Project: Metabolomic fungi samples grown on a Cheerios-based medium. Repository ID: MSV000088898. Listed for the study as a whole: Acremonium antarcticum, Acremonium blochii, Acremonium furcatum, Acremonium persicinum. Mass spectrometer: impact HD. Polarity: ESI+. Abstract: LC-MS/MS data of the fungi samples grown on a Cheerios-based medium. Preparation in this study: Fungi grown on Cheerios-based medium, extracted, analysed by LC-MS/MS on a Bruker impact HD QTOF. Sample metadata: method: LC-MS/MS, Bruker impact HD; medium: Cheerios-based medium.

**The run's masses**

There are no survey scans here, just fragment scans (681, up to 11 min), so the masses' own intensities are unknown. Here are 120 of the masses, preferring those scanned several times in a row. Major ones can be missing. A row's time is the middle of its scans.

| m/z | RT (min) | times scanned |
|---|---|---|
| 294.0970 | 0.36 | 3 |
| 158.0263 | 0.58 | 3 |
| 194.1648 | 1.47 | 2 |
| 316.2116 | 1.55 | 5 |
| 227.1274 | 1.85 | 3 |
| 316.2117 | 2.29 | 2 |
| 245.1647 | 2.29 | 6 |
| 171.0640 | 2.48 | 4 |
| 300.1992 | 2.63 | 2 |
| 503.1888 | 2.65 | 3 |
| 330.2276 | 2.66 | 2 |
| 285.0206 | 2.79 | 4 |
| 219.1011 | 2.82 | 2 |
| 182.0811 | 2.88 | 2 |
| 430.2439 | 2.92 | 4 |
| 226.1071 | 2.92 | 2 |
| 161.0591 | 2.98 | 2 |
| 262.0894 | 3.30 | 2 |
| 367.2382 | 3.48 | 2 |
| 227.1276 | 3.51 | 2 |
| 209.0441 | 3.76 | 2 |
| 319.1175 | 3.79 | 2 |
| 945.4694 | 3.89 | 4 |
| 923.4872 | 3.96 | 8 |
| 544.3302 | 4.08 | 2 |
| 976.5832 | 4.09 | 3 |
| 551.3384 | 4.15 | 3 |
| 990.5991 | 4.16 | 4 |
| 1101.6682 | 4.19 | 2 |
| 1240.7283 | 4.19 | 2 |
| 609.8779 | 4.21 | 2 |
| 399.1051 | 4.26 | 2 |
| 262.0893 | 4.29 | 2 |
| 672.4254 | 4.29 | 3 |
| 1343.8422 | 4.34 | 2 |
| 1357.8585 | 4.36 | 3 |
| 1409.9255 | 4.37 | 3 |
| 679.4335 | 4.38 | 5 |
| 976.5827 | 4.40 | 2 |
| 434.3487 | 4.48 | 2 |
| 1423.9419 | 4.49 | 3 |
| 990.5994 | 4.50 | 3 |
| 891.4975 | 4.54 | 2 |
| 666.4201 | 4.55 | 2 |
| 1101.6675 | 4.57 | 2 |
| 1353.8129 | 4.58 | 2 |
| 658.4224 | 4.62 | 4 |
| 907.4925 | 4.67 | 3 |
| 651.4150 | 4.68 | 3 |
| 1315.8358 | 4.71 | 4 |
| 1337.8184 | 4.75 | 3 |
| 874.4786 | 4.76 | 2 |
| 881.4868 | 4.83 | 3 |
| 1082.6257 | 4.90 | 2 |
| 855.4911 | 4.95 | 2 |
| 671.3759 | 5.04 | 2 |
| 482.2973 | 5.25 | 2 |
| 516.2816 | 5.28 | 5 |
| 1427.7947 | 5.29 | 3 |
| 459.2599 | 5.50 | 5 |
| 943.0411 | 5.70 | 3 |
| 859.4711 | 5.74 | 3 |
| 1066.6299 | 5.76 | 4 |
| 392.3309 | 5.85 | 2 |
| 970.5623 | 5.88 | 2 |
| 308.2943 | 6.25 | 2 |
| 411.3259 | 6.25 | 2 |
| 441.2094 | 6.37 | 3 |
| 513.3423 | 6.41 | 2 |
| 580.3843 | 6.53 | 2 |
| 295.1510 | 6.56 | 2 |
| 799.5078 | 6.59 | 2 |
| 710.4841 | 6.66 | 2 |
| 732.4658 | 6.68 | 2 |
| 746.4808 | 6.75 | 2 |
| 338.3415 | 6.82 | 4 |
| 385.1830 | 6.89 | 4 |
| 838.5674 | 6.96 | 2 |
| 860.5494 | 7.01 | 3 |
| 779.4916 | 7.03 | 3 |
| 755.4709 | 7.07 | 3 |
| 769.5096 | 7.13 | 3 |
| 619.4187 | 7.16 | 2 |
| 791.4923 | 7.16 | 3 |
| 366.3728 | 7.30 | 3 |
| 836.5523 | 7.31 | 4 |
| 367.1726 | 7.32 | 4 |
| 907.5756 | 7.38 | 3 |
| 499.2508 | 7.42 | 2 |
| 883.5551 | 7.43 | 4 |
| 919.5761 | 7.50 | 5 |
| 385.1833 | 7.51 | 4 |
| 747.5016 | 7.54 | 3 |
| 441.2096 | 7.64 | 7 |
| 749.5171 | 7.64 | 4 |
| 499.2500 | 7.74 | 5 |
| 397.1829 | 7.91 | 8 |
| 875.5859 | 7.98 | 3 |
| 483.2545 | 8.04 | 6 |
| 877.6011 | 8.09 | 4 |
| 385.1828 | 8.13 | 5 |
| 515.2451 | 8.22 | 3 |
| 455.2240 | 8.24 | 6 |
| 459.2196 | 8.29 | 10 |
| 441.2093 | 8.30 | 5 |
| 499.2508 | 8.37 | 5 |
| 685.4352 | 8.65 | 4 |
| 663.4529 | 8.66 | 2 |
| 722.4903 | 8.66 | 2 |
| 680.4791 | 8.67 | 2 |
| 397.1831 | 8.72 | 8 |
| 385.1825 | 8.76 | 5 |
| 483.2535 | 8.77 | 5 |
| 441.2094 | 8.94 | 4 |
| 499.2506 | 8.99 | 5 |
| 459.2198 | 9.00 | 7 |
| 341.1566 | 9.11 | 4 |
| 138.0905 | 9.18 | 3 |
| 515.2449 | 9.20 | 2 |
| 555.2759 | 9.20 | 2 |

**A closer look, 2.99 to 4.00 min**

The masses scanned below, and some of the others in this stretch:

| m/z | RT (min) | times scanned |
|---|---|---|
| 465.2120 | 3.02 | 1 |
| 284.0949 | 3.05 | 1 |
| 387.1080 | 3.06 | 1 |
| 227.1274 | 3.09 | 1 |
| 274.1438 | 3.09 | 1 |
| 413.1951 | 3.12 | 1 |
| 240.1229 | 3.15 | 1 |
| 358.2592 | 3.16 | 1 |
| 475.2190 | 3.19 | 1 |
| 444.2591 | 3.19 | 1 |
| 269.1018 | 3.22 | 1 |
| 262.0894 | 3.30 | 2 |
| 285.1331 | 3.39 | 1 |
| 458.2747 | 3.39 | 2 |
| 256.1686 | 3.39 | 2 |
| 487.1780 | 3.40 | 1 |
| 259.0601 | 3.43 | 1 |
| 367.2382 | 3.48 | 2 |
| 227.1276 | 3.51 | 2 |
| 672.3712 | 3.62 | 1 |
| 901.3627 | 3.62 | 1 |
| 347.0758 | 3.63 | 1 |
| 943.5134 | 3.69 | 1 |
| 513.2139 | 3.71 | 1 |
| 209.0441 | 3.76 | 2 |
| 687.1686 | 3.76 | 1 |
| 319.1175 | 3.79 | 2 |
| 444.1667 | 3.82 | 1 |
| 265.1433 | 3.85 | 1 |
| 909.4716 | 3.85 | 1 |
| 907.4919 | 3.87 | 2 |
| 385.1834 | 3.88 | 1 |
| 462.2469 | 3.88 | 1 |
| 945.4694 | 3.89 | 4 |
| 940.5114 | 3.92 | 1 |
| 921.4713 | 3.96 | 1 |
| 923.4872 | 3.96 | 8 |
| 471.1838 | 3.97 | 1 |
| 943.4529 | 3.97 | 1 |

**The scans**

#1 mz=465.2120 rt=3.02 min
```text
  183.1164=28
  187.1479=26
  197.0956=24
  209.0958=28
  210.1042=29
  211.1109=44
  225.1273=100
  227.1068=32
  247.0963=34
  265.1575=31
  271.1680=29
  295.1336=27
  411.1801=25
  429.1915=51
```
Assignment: Best ion formula, uncertain: C24H33O9+. (p = 0.70).
Fragment ions:
  183.1164 C14H15+
  187.1479 C14H19+
  197.0956 C14H13O+
  209.0958 C15H13O+
  210.1042 C15H14O+•
  211.1109 C15H15O+
  225.1273 C16H17O+
  227.1068 C15H15O2+
  247.0963 C14H15O4+
  265.1575 C19H21O+
  271.1680 C18H23O2+ loss of C6H10O7
  411.1801 C24H27O6+ loss of 3 H2O

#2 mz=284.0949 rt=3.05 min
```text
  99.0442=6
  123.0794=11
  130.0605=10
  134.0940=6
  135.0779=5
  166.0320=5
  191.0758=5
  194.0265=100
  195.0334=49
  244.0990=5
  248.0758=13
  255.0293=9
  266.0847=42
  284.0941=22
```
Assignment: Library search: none. No formula scored well. Precursor loses H2O to 266.0847. Fragments with one fitting formula: 99.0442 C5H7O2+.

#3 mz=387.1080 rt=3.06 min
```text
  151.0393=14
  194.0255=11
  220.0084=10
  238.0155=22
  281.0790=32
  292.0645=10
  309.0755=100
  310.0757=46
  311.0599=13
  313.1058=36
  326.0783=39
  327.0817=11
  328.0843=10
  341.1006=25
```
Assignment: Likely formula C20H18O8 ([M+H]+, ion C20H19O8+). A better scan would help confirm this. (p = 0.77).
Candidates for C20H18O8 [M+H]+, with the chance of each:
  15% 8,5'-Diferulic acid, COc1cc(C=C(C(=O)O)c2cc(C=CC(=O)O)cc(OC)c2O)ccc1O
  8% COc1cc(C=C(C(=O)O)C(=Cc2ccc(O)c(OC)c2)C(=O)O)ccc1O
  7% COc1cc(C=C(C(=O)O)c2c(C=CC(=O)O)ccc(OC)c2O)ccc1O
  3% Terphenolide, COc1cc(-c2ccc(O)cc2)c(OC)c(O)c1C1=CC(=O)OC1CC(=O)O
  67% not listed
Fragment ions:
  151.0393 C8H7O3+
  281.0790 C17H13O4+ loss of C3H6O4
  309.0755 C18H13O5+ loss of C2H6O3
  313.1058 C18H17O5+ loss of C2H2O3
  326.0783 C18H14O6+•
  341.1006 C19H17O6+ loss of CH2O2

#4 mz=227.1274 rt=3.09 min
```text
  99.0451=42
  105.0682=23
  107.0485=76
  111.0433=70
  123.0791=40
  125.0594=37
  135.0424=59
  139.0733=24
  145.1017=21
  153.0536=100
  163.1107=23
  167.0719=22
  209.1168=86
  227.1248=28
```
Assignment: Likely formula C12H18O4 ([M+H]+, ion C12H19O4+). A better scan would help confirm this. (p = 0.90).
Fragment ions:
  107.0485 C7H7O+ loss of C5H12O3
  111.0433 C6H7O2+ loss of C6H12O2
  123.0791 C8H11O+ loss of C4H8O3
  125.0594 C7H9O2+ loss of C5H10O2
  145.1017 C11H13+
  153.0536 C8H9O3+ loss of C4H10O
  163.1107 C11H15O+ loss of CH2O2 + H2O
  209.1168 C12H17O3+ loss of H2O
  227.1248 C12H19O4+ (precursor)

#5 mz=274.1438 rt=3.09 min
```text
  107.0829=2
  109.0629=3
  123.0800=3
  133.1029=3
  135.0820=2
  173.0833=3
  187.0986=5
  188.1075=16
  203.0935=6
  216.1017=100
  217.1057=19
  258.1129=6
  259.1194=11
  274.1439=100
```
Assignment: Likely formula C16H19NO3 ([M+H]+, ion C16H20NO3+). (p = 0.85).
Fragment ions:
  216.1017 C13H14NO2+ loss of C3H6O
  259.1194 C15H17NO3+•
  274.1439 C16H20NO3+ (precursor)

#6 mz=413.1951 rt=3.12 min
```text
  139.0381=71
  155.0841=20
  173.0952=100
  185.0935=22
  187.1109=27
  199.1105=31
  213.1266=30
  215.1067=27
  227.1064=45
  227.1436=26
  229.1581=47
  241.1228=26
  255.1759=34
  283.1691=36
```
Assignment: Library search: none. No formula scored well. Fragments with one fitting formula: 139.0381 C7H7O3+.

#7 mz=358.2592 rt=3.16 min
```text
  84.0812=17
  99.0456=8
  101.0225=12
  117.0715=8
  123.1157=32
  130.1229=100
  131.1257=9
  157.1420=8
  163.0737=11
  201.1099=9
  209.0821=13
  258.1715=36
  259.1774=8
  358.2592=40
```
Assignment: Likely formula C19H35NO5 ([M+H]+, ion C19H36NO5+). (p = 0.76). Class: Fatty Acyls. A better scan would help confirm this.
Fragment ions:
  84.0812 C5H10N+
  101.0225 C4H5O3+
  123.1157 C9H15+
  130.1229 C7H16NO+
  358.2592 C19H36NO5+ (precursor)

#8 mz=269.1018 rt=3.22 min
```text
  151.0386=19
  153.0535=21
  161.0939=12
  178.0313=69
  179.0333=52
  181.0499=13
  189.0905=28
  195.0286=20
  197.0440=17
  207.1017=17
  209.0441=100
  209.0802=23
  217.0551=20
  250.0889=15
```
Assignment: Likely formula C13H16O6 ([M+H]+, ion C13H17O6+). (p = 0.96).
Fragment ions:
  151.0386 C8H7O3+ loss of C5H10O3
  153.0535 C8H9O3+ loss of C5H8O3
  179.0333 C9H7O4+ loss of C4H10O2
  181.0499 C9H9O4+ loss of C4H8O2
  189.0905 C12H13O2+ loss of CH4O4
  195.0286 C9H7O5+ loss of C4H10O
  197.0440 C9H9O5+ loss of C4H8O
  207.1017 C12H15O3+ loss of CH2O3
  209.0441 C10H9O5+ loss of C3H8O
  209.0802 C11H13O4+ loss of C2H4O2

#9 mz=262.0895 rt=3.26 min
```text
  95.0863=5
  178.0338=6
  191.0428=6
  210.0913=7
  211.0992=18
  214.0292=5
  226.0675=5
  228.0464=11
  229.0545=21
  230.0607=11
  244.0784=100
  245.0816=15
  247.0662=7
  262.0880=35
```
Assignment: Likely formula C14H15NO2S ([M+H]+, ion C14H16NO2S+). (p = 0.78).
Fragment ions:
  210.0913 C14H12NO+
  211.0992 C14H13NO+•
  226.0675 C14H12NS+ loss of 2 H2O
  228.0464 C13H10NOS+
  229.0545 C13H11NOS+•
  244.0784 C14H14NOS+ loss of H2O
  262.0880 C14H16NO2S+ (precursor)

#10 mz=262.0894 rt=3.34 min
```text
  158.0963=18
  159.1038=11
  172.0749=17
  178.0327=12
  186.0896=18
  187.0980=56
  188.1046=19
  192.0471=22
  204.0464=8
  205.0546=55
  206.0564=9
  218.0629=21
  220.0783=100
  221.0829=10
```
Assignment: Likely formula C14H15NO2S ([M+H]+, ion C14H16NO2S+). (p = 0.80).
Fragment ions:
  158.0963 C11H12N+ loss of C3H4O2S
  159.1038 C11H13N+•
  172.0749 C11H10NO+ loss of C3H6OS
  187.0980 C12H13NO+•
  192.0471 C10H10NOS+ loss of C4H6O
  204.0464 C11H10NOS+ loss of C3H6O
  205.0546 C11H11NOS+•
  218.0629 C12H12NOS+ loss of C2H4O
  220.0783 C12H14NOS+ loss of C2H2O

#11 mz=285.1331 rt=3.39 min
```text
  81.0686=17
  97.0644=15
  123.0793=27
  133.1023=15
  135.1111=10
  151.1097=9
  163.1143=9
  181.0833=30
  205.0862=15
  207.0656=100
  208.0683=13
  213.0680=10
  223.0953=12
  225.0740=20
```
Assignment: Best ion formula, uncertain: C14H21O6+.

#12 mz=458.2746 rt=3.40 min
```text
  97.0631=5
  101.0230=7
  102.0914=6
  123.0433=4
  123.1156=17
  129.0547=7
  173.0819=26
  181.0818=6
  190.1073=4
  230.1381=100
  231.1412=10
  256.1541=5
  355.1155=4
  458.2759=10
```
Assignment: Likely formula C23H39NO8 ([M+H]+, ion C23H40NO8+). (p = 0.88).
Candidates for C23H39NO8 [M+H]+, with the chance of each:
  22% CCOC(=O)CCC(=O)OCCN1C(C)(C)CC(OC(=O)CCC(=O)OCC)CC1(C)C (in silico)
  78% not listed
Fragment ions:
  101.0230 C4H5O3+
  102.0914 C5H12NO+
  123.0433 C7H7O2+
  123.1156 C9H15+
  129.0547 C6H9O3+
  190.1073 C8H16NO4+
  230.1381 C11H20NO4+
  256.1541 C13H22NO4+
  458.2759 C23H40NO8+ (precursor)

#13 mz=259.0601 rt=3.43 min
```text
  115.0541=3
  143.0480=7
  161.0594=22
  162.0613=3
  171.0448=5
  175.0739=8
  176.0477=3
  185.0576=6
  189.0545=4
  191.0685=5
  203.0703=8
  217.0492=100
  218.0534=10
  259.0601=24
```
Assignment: Likely formula C14H10O5 ([M+H]+, ion C14H11O5+). (p = 0.98).
Fragment ions:
  143.0480 C10H7O+ loss of C4H4O4
  161.0594 C10H9O2+ loss of C4H2O3
  175.0739 C11H11O2+ loss of C3O3
  203.0703 C12H11O3+ loss of C2O2
  217.0492 C12H9O4+ loss of C2H2O
  259.0601 C14H11O5+ (precursor)

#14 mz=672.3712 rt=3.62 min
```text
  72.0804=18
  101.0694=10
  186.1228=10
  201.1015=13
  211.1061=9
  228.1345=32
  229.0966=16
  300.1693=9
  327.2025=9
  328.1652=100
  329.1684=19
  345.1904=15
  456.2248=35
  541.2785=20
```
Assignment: Likely formula C33H49N7O8 ([M+H]+, ion C33H50N7O8+). (p = 0.99). Class: Carboxylic acids and derivatives.
Fragment ions:
  72.0804 C4H10N+
  186.1228 C8H16N3O2+
  201.1015 C12H13N2O+
  229.0966 C13H13N2O2+
  300.1693 C17H22N3O2+
  327.2025 C15H27N4O4+
  328.1652 C18H22N3O3+
  456.2248 C25H32N2O6+•

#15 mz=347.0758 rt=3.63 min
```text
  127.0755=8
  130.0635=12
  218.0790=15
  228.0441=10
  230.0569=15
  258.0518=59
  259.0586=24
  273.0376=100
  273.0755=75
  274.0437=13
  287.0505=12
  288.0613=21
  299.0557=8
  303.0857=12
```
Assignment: Likely formula C17H14O8 ([M+H]+, ion C17H15O8+). (p = 0.80).
Fragment ions:
  230.0569 C13H10O4+•
  258.0518 C14H10O5+•
  259.0586 C14H11O5+ loss of C3H4O3
  273.0376 C14H9O6+ loss of C3H6O2
  273.0755 C15H13O5+ loss of C2H2O3
  288.0613 C15H12O6+•
  303.0857 C16H15O6+ loss of CO2

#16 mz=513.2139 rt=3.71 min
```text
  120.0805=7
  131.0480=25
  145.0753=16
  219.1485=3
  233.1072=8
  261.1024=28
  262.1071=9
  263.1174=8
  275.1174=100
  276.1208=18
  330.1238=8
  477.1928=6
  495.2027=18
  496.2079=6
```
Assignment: Likely formula C29H28N4O5 ([M+H]+, ion C29H29N4O5+). (p = 0.99). Class: Carboxylic acids and derivatives.
Fragment ions:
  120.0805 C8H10N+
  131.0480 C9H7O+
  145.0753 C9H9N2+
  233.1072 C16H13N2+
  261.1024 C17H13N2O+
  263.1174 C17H15N2O+
  275.1174 C18H15N2O+
  495.2027 C29H27N4O4+ loss of H2O

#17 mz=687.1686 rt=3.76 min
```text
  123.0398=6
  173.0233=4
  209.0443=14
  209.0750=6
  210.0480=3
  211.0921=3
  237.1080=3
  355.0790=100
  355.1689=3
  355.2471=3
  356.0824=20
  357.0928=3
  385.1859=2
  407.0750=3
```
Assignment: Composition C34H32NaO14+; not identified further. (p = 0.98). Class: Benzene and substituted derivatives.
Fragment ions:
  209.0443 C10H9O5+
  355.0790 C19H15O7+

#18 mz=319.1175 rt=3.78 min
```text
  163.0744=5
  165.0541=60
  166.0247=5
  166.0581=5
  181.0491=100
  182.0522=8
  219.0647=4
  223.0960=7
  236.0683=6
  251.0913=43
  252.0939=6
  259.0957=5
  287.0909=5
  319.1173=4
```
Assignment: Level 2: Dechlorogriseofulvin | C17H18O6 | [M+H]+ | COC1=CC(=O)CC(C)C12Oc1cc(OC)cc(OC)c1C2=O.
Fragment ions:
  163.0744 C10H11O2+ loss of C7H8O4
  165.0541 C9H9O3+ loss of C8H10O3
  181.0491 C9H9O4+ loss of C8H10O2
  219.0647 C12H11O4+ loss of C5H8O2
  223.0960 C12H15O4+ loss of C5H4O2
  251.0913 C13H15O5+ loss of C4H4O
  259.0957 C15H15O4+ loss of C2H4O2
  287.0909 C16H15O5+ loss of CH4O
  319.1173 C17H19O6+ (precursor)

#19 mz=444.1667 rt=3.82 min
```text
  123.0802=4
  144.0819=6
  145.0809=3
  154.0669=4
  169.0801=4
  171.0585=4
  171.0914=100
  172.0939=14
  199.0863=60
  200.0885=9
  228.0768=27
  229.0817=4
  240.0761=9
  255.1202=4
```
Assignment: Likely formula C24H21N5O4 ([M+H]+, ion C24H22N5O4+). (p = 0.90). Class: Diazanaphthalenes.
Fragment ions:
  171.0914 C11H11N2+
  199.0863 C12H11N2O+
  228.0768 C12H10N3O2+
  240.0761 C13H10N3O2+

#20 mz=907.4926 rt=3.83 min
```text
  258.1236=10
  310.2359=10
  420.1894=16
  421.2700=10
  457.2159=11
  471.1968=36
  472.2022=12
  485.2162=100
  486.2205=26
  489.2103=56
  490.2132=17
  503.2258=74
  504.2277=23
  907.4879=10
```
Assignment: Likely formula C46H66N8O11 ([M+H]+, ion C46H67N8O11+). (p = 0.74). Class: Peptidomimetics.
Candidates for C46H66N8O11 [M+H]+, with the chance of each:
  43% Aselacin C, CCCCCC=CC=CC(=O)CCCCCCCC(=O)NC(CCC(N)=O)C(=O)NC1C(=O)NCCC(=O)NC(Cc2c[nH]c3ccccc23)C(=O)NC(CO)C(=O)NCC(=O)OC1C
  57% not listed
Fragment ions:
  258.1236 C14H16N3O2+
  310.2359 C18H32NO3+
  421.2700 C24H33N6O+
  907.4879 C46H67N8O11+ (precursor)

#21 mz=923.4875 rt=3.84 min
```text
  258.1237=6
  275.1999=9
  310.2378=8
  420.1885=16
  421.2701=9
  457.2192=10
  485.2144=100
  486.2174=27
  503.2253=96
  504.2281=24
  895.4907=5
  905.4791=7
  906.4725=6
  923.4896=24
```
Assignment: [M+H]+ of C46H66N8O12; best candidate, uncertain: CC(O)CCCC=CC=CC(=O)CCCCCCCC(=O)NC(CCC(N)=O)C(=O)NC1C(O)=NCCC(O)=NC(Cc2c[nH]c3ccccc23)C(O)=NC(CO)C(O)=NCC(=O)OC1C. (p = 0.64). Class: Peptidomimetics.
Candidates for C46H66N8O12 [M+H]+, with the chance of each:
  64% CC(O)CCCC=CC=CC(=O)CCCCCCCC(=O)NC(CCC(N)=O)C(=O)NC1C(O)=NCCC(O)=NC(Cc2c[nH]c3ccccc23)C(O)=NC(CO)C(O)=NCC(=O)OC1C
  36% not listed
Fragment ions:
  258.1237 C14H16N3O2+
  275.1999 C18H27O2+
  421.2701 C24H33N6O+
  503.2253 C27H35O9+
  895.4907 C45H67N8O11+ loss of CO
  923.4896 C46H67N8O12+ (precursor)

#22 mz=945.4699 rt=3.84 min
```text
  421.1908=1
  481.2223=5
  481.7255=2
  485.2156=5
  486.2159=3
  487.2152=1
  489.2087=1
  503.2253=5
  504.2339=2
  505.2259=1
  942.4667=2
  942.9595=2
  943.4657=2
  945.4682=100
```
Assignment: Comes out with scan 21, and the two masses fit one molecule, C46H66N8O12, as [M+H]+ there and [M+Na]+ here. [M+Na]+ of C46H66N8O12; best candidate, uncertain: CC(O)CCCC=CC=CC(=O)CCCCCCCC(=O)NC(CCC(N)=O)C(=O)NC1C(O)=NCCC(O)=NC(Cc2c[nH]c3ccccc23)C(O)=NC(CO)C(O)=NCC(=O)OC1C. (p = 0.58) Class: Peptidomimetics. Another ion of the same compound would help confirm this.

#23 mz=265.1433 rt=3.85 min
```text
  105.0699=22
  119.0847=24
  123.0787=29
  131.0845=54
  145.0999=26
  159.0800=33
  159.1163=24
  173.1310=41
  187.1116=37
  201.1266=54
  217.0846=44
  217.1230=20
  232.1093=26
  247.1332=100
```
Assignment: Likely formula C15H20O4 ([M+H]+, ion C15H21O4+). (p = 0.86).
Fragment ions:
  105.0699 C8H9+ loss of C7H12O4
  119.0847 C9H11+ loss of C6H10O4
  131.0845 C10H11+ loss of C5H10O4
  145.0999 C11H13+ loss of C4H8O4
  159.0800 C11H11O+ loss of C4H10O3
  159.1163 C12H15+ loss of C3H6O4
  173.1310 C13H17+ loss of C2H4O4
  187.1116 C13H15O+ loss of C2H6O3
  201.1266 C14H17O+ loss of CH2O2 + H2O
  217.0846 C13H13O3+
  232.1093 C14H16O3+•

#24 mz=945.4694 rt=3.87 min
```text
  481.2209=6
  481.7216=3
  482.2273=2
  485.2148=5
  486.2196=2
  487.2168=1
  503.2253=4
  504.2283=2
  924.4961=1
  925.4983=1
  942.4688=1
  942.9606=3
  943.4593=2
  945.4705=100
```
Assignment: Comes out with scan 21, and the two masses fit one molecule, C46H66N8O12, as [M+H]+ there and [M+Na]+ here. [M+Na]+ of C46H66N8O12; best candidate, uncertain: CC(O)CCCC=CC=CC(=O)CCCCCCCC(=O)NC(CCC(N)=O)C(=O)NC1C(O)=NCCC(O)=NC(Cc2c[nH]c3ccccc23)C(O)=NC(CO)C(O)=NCC(=O)OC1C. (p = 0.58) Class: Peptidomimetics. Another ion of the same compound would help confirm this.

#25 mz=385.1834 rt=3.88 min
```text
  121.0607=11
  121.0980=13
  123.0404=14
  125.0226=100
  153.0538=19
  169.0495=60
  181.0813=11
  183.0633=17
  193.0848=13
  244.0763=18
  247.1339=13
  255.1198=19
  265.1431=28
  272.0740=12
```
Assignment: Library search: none. No formula scored well. Fragments with one fitting formula: 153.0538 C8H9O3+, 125.0226 C6H5O3+.

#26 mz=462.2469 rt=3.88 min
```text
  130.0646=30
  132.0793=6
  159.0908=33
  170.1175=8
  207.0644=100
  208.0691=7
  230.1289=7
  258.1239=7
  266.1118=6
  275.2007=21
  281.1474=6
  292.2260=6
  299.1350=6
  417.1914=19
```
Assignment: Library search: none. No formula scored well. Fragments with one fitting formula: 170.1175 C9H16NO2+, 159.0908 C10H11N2+, 130.0646 C9H8N+. Often a marker: 159.0908 (tryptophan immonium), 130.0646 (indole methylene); isomers are possible.

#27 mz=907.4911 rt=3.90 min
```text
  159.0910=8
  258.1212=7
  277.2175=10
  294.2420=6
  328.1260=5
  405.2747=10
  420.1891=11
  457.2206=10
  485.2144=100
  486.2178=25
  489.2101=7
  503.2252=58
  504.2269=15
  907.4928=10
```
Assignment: [M+H]+ of C46H66N8O11; a weak lead is Aselacin C, CCCCCC=CC=CC(=O)CCCCCCCC(=O)NC(CCC(N)=O)C(=O)NC1C(=O)NCCC(=O)NC(Cc2c[nH]c3ccccc23)C(=O)NC(CO)C(=O)NCC(=O)OC1C or something close to it. (p = 0.52).
Candidates for C46H66N8O11 [M+H]+, with the chance of each:
  42% Aselacin C, CCCCCC=CC=CC(=O)CCCCCCCC(=O)NC(CCC(N)=O)C(=O)NC1C(=O)NCCC(=O)NC(Cc2c[nH]c3ccccc23)C(=O)NC(CO)C(=O)NCC(=O)OC1C
  58% not listed
Fragment ions:
  159.0910 C10H11N2+
  294.2420 C18H32NO2+
  503.2252 C27H35O9+
  907.4928 C46H67N8O11+ (precursor)

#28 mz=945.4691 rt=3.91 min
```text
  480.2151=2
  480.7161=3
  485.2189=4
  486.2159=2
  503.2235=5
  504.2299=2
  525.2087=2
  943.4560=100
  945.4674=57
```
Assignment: Elutes with scan 21, and the two masses fit one molecule, C46H66N8O12, as [M+H]+ there and [M+Na]+ here. So this ion is probably C46H66N8NaO12+.

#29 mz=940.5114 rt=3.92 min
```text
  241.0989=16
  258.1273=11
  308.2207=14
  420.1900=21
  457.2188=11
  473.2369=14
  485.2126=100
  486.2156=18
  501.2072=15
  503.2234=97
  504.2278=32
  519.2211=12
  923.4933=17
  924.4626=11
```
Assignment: Appears at about the same time as scan 21, and together they fit one molecule, C46H66N8O12, as [M+H]+ there and [M+NH4]+ here. The ion is then C46H70N9O12+.
Fragment ions:
  258.1273 C19H16N+
  308.2207 C18H30NO3+
  420.1900 C24H26N3O4+
  457.2188 C22H29N6O5+

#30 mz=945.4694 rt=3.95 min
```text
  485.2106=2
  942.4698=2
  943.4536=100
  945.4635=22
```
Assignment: Comes out with scan 21, and together they fit one molecule, C46H66N8O12, as [M+H]+ there and [M+Na]+ here. The ion is then C46H66N8NaO12+.

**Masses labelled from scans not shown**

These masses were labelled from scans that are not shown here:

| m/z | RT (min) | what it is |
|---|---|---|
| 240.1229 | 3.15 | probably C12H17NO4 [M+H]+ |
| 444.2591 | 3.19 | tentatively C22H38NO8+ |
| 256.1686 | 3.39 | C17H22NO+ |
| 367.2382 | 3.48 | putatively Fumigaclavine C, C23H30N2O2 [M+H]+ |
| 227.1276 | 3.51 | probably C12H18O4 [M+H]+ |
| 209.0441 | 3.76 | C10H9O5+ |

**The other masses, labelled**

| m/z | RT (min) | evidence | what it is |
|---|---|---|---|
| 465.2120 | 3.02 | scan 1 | tentatively C24H33O9+ |
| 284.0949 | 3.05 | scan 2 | unlabelled |
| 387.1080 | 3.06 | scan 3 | probably C20H18O8 [M+H]+ |
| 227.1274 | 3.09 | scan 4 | probably C12H18O4 [M+H]+ |
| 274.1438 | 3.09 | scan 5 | probably C16H19NO3 [M+H]+ |
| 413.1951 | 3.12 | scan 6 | unlabelled |
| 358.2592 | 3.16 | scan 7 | probably C19H35NO5 [M+H]+ |
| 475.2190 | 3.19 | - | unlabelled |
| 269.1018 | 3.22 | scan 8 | probably C13H16O6 [M+H]+ |
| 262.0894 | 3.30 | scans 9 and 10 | probably C14H15NO2S [M+H]+ |
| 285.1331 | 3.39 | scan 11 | tentatively C14H21O6+ |
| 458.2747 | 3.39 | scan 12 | probably C23H39NO8 [M+H]+ |
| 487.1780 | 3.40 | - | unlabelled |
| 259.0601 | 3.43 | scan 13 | probably C14H10O5 [M+H]+ |
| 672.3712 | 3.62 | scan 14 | probably C33H49N7O8 [M+H]+ |
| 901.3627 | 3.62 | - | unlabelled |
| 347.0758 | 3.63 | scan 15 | probably C17H14O8 [M+H]+ |
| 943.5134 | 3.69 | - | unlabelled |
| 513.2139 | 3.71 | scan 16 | probably C29H28N4O5 [M+H]+ |
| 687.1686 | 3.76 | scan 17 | C34H32NaO14+ |
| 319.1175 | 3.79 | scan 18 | putatively Dechlorogriseofulvin, C17H18O6 [M+H]+ |
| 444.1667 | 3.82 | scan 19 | probably C24H21N5O4 [M+H]+ |
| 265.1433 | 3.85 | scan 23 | probably C15H20O4 [M+H]+ |
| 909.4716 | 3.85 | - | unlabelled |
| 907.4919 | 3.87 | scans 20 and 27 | tentatively Aselacin C or an isomer, C46H66N8O11 [M+H]+ |
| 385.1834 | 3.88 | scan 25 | unlabelled |
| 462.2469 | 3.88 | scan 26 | unlabelled |
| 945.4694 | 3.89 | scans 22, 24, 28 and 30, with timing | probably [M+Na]+ of the molecule that gives 923.4872 (C46H66N8O12) |
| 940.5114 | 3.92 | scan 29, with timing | probably [M+NH4]+ of the molecule that gives 923.4872 (C46H66N8O12) |
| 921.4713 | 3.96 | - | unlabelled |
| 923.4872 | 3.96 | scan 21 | tentatively CC(O)CCCC=CC=CC(=O)CCCCCCCC(=O)NC(CCC(N)=O)C(=O)NC1C(O)=NCCC(O)=NC(Cc2c[nH]c3ccccc23)C(O)=NC(CO)C(O)=NCC(=O)OC1C, C46H66N8O12 [M+H]+ |
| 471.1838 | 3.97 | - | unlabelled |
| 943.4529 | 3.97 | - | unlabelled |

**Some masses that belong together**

- At 3.96 min, 3 masses probably come from one molecule, tentatively CC(O)CCCC=CC=CC(=O)CCCCCCCC(=O)NC(CCC(N)=O)C(=O)NC1C(O)=NCCC(O)=NC(Cc2c[nH]c3ccccc23)C(O)=NC(CO)C(O)=NCC(=O)OC1C (C46H66N8O12): 923.4872 [M+H]+, 945.4694 [M+Na]+ and 940.5114 [M+NH4]+.